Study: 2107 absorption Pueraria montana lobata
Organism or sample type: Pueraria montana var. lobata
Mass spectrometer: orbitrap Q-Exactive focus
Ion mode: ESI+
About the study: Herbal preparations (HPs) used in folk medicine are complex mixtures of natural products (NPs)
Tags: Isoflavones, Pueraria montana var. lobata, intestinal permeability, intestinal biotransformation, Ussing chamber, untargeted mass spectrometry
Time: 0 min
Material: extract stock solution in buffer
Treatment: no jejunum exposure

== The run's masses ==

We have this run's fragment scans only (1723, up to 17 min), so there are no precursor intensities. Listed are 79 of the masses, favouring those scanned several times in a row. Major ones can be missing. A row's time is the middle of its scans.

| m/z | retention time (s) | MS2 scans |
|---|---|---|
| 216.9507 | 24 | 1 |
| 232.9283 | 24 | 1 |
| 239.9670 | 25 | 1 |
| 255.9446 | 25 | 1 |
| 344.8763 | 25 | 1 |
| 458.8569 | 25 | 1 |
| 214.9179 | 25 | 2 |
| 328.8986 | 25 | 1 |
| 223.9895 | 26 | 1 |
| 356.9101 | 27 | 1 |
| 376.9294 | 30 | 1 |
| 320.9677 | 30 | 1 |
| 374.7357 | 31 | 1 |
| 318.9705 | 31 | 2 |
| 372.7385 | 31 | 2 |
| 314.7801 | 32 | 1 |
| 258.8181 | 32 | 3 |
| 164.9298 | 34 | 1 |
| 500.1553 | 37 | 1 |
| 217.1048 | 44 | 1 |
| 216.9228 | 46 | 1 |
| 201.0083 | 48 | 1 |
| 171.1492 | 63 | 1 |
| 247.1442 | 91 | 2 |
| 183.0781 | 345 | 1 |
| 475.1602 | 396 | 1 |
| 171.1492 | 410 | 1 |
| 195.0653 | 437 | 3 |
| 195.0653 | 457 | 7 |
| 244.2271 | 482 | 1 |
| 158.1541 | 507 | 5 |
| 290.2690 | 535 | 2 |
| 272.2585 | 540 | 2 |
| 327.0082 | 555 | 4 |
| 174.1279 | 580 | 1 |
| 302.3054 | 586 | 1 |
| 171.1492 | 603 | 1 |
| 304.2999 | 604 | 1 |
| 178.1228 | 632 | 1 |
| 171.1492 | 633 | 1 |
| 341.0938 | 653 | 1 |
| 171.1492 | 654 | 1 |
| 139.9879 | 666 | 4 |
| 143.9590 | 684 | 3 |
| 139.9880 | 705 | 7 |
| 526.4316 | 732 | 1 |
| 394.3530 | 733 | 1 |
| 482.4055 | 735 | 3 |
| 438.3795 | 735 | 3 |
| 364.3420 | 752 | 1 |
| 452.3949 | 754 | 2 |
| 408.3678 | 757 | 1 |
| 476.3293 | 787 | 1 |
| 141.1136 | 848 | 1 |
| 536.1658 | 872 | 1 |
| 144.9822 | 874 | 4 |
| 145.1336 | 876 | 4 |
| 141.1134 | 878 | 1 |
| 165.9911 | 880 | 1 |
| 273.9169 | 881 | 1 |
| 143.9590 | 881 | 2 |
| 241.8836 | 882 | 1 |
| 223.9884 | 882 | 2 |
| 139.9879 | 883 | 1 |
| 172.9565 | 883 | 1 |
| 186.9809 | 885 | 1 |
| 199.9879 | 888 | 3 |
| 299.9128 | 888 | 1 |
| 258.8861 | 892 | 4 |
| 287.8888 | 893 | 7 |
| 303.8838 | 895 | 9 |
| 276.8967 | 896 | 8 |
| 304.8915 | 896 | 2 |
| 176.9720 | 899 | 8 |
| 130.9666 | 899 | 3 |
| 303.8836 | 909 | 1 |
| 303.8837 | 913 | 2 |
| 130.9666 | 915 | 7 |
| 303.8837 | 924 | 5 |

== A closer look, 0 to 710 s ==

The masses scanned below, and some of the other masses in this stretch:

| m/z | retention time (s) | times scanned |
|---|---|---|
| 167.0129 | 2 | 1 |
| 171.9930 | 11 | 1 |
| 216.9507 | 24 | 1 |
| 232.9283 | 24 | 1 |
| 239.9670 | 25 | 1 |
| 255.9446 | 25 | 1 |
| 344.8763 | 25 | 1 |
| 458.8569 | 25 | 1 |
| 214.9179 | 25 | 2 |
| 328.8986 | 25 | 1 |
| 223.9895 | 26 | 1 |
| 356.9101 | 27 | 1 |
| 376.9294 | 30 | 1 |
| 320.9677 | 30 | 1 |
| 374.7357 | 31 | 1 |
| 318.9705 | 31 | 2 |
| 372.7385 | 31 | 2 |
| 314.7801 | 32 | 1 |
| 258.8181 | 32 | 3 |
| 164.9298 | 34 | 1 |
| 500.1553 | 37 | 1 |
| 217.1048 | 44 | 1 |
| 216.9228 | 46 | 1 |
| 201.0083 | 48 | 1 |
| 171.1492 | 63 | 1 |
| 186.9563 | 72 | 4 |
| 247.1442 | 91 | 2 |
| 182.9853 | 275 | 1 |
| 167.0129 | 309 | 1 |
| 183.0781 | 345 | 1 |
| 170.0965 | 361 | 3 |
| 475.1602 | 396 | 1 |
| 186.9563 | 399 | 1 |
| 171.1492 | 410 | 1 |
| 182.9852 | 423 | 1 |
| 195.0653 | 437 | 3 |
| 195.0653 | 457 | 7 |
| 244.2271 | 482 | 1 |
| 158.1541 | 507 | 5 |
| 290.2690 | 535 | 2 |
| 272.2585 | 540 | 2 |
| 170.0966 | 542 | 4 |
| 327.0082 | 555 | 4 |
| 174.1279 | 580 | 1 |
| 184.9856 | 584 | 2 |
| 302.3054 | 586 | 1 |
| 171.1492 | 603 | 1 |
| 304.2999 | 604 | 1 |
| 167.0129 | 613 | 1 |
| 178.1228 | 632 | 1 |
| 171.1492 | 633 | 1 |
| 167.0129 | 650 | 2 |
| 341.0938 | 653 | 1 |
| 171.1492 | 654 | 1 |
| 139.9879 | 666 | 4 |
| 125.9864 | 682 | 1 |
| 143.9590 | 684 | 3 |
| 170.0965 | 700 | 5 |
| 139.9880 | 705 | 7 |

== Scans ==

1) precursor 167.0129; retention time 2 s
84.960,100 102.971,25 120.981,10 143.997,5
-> Likely inorganic or metal-containing ion.

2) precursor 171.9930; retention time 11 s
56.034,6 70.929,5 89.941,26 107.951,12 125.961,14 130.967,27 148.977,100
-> Likely inorganic or metal-containing ion.

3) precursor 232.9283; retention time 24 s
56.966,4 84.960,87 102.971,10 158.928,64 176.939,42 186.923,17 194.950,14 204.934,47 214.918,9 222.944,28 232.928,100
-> Likely inorganic or metal-containing ion.

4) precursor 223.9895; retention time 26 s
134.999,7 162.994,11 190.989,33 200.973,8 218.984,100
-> Likely metal adduct ion.

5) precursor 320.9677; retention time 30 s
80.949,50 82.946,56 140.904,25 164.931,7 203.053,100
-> Likely inorganic or metal-containing ion.

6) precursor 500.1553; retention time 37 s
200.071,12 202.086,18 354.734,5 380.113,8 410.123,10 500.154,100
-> Best ion formula, uncertain: C25H26NO10+.
Peak formulas, by exact mass:
500.154 C25H26NO10+ (precursor)
380.113 C21H18NO6+
202.086 C12H12NO2+
200.071 C12H10NO2+

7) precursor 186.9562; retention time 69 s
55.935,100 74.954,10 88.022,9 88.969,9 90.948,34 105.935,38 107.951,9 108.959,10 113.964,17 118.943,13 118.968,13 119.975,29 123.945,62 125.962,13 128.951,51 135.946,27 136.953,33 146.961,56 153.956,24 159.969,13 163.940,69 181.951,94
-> Likely inorganic or metal-containing ion.

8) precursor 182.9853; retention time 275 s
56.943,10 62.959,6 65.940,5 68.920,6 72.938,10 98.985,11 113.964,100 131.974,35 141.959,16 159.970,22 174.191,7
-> Likely inorganic or metal-containing ion.

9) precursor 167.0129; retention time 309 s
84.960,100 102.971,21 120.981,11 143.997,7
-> Likely inorganic or metal-containing ion.

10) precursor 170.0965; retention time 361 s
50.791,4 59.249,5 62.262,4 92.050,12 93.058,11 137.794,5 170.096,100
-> The ion is C12H12N+.
Peak formulas, by exact mass:
170.096 C12H12N+ (precursor)
93.058 C6H7N+•
92.050 C6H6N+ (loss of C6H6)

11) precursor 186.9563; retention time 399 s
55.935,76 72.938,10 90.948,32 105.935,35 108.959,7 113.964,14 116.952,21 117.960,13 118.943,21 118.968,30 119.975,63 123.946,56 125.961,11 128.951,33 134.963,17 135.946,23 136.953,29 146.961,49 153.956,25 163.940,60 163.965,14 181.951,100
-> Likely inorganic or metal-containing ion.

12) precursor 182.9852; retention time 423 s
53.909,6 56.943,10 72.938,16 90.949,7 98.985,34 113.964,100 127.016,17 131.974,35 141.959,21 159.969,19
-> Likely inorganic or metal-containing ion.

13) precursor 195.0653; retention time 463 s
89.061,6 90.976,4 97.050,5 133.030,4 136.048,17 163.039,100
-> Formula candidates: C10H11O4+ 0.75. The first would be C10H10O4 as [M+H]+. Losses from the precursor: CH4O to 163.039.

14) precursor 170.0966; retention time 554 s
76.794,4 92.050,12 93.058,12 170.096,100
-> The ion is C12H12N+.
Peak formulas, by exact mass:
170.096 C12H12N+ (precursor)
93.058 C6H7N+•
92.050 C6H6N+ (loss of C6H6)

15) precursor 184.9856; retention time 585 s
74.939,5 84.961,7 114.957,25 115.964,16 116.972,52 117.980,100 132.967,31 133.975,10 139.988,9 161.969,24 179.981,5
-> Likely inorganic or metal-containing ion.

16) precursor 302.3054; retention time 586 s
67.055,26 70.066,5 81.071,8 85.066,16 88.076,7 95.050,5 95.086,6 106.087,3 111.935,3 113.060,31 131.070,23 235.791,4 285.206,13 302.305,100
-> The ion is C18H40NO2+.

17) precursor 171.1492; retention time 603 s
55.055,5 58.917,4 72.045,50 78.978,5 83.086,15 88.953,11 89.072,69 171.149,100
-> C9H19N2O+; most likely C9H18N2O as [M+H]+. No structure assigned.
Structure candidates for C9H18N2O [M+H]+, most likely first:
3-Cyclohexyl-1,1-dimethylurea, CN(C)C(=O)NC1CCCCC1 (28%)
none of these (72%)
Peak formulas, by exact mass:
171.149 C9H19N2O+ (precursor)
89.072 C3H9N2O+ (loss of C6H10)
83.086 C6H11+ (loss of C3H8N2O)
72.045 C3H6NO+ (loss of C6H13N)
55.055 C4H7+

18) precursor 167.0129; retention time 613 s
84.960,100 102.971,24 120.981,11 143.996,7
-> Likely inorganic or metal-containing ion.

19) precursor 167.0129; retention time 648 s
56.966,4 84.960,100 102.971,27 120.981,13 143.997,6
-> Likely inorganic or metal-containing ion.

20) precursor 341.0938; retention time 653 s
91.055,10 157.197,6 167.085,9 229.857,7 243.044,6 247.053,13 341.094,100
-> Best ion formula, uncertain: C19H18O4P+.

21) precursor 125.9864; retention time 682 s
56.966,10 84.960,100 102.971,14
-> Probably not a sample metabolite as such: calcium adduct ion, CaC3H4NO2+.

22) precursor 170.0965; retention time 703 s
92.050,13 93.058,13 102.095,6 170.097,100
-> The ion is C12H12N+.
Peak formulas, by exact mass:
170.097 C12H12N+ (precursor)
93.058 C6H7N+•
92.050 C6H6N+ (loss of C6H6)

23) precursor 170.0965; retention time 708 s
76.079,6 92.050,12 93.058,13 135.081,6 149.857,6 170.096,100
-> The ion is C12H12N+. Likely class: Benzene and substituted derivatives.
Peak formulas, by exact mass:
170.096 C12H12N+ (precursor)
93.058 C6H7N+•
92.050 C6H6N+ (loss of C6H6)

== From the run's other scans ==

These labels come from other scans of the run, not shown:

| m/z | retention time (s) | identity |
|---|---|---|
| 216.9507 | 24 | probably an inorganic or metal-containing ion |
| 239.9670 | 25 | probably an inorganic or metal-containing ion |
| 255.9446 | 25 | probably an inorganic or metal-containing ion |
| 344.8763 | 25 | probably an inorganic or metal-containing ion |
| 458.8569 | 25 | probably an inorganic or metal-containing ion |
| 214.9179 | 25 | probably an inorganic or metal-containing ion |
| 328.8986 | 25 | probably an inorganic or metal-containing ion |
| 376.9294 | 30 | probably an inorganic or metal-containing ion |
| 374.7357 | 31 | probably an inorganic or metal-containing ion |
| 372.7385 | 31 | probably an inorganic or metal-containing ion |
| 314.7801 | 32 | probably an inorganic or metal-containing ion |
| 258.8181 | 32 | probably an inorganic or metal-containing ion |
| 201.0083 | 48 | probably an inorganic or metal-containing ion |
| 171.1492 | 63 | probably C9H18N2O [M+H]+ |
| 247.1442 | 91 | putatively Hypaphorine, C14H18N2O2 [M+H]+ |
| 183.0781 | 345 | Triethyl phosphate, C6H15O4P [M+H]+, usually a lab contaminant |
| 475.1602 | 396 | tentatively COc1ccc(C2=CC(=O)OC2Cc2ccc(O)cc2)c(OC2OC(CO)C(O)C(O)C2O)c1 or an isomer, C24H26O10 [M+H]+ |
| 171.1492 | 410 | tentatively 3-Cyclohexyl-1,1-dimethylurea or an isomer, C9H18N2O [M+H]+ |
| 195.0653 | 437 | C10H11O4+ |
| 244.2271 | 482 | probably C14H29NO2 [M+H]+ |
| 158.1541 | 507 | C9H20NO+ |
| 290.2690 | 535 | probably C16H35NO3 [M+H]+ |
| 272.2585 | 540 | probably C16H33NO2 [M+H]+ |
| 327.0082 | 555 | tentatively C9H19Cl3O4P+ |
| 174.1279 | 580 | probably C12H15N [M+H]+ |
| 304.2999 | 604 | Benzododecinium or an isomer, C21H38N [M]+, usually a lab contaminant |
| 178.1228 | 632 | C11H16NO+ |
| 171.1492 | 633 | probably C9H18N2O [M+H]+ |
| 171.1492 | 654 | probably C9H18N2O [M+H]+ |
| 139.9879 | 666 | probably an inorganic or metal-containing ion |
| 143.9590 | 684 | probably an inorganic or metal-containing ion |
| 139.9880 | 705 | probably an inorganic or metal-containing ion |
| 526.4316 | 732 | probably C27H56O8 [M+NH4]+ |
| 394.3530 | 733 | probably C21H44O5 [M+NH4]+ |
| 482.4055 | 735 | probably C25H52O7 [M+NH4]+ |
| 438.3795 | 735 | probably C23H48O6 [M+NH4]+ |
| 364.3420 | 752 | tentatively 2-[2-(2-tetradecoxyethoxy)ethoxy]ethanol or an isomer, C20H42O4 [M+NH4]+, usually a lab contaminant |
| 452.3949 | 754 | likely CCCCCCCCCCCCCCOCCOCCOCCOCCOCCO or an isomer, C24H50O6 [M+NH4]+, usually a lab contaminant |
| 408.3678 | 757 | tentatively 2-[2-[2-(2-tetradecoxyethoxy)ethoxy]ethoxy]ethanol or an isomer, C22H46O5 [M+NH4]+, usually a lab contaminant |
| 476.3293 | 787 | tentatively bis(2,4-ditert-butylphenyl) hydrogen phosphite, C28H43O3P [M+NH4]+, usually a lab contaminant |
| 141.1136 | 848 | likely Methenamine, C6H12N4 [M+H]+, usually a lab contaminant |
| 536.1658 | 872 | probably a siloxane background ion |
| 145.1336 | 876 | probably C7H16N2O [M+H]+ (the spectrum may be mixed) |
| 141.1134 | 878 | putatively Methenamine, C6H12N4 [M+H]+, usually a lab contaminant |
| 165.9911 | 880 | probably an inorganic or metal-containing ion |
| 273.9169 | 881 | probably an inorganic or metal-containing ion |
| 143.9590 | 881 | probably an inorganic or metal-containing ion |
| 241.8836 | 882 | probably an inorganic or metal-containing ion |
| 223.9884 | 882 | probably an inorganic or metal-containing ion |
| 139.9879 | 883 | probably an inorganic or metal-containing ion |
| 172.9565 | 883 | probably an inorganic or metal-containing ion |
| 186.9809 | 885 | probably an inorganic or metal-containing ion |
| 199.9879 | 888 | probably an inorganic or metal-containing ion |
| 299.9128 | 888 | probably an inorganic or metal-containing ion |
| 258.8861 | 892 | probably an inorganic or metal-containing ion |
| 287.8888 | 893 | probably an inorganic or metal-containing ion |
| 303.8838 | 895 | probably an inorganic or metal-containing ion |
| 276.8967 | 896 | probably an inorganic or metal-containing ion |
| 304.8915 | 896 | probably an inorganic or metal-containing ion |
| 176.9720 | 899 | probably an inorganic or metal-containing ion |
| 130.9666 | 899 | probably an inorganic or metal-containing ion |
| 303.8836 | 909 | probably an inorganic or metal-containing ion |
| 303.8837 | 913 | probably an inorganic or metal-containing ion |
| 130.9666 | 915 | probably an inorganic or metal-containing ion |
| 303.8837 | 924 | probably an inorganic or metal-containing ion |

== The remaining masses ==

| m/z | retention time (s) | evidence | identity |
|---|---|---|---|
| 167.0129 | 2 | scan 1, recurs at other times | probably an inorganic or metal-containing ion (perhaps background, or a peak's tail) |
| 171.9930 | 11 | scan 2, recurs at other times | probably an inorganic or metal-containing ion (perhaps background, or a peak's tail) |
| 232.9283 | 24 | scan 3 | probably an inorganic or metal-containing ion |
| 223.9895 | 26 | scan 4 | probably a metal adduct ion |
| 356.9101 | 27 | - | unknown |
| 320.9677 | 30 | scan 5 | probably an inorganic or metal-containing ion |
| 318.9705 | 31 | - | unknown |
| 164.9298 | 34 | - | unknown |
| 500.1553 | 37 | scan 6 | tentatively C25H26NO10+ |
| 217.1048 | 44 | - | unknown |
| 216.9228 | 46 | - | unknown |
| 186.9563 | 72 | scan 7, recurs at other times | probably an inorganic or metal-containing ion (perhaps background, or a peak's tail) |
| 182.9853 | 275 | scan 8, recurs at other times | probably an inorganic or metal-containing ion (perhaps background, or a peak's tail) |
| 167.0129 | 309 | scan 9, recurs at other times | probably an inorganic or metal-containing ion (perhaps background, or a peak's tail) |
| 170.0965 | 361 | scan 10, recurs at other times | C12H12N+ (perhaps background, or a peak's tail) |
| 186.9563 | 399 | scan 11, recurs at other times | probably an inorganic or metal-containing ion (perhaps background, or a peak's tail) |
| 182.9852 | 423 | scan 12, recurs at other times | probably an inorganic or metal-containing ion (perhaps background, or a peak's tail) |
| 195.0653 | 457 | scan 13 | unknown |
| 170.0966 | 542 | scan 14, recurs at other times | C12H12N+ (perhaps background, or a peak's tail) |
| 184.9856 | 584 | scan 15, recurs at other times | probably an inorganic or metal-containing ion (perhaps background, or a peak's tail) |
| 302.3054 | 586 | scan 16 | probably C18H40NO2+ |
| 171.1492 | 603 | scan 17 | probably C9H18N2O [M+H]+ |
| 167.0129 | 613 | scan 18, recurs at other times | probably an inorganic or metal-containing ion (perhaps background, or a peak's tail) |
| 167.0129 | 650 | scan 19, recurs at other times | probably an inorganic or metal-containing ion (perhaps background, or a peak's tail) |
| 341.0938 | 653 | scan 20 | tentatively C19H18O4P+ |
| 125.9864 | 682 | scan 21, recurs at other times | probably a calcium adduct ion (perhaps background, or a peak's tail) |
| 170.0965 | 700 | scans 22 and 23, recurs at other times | C12H12N+ (perhaps background, or a peak's tail) |
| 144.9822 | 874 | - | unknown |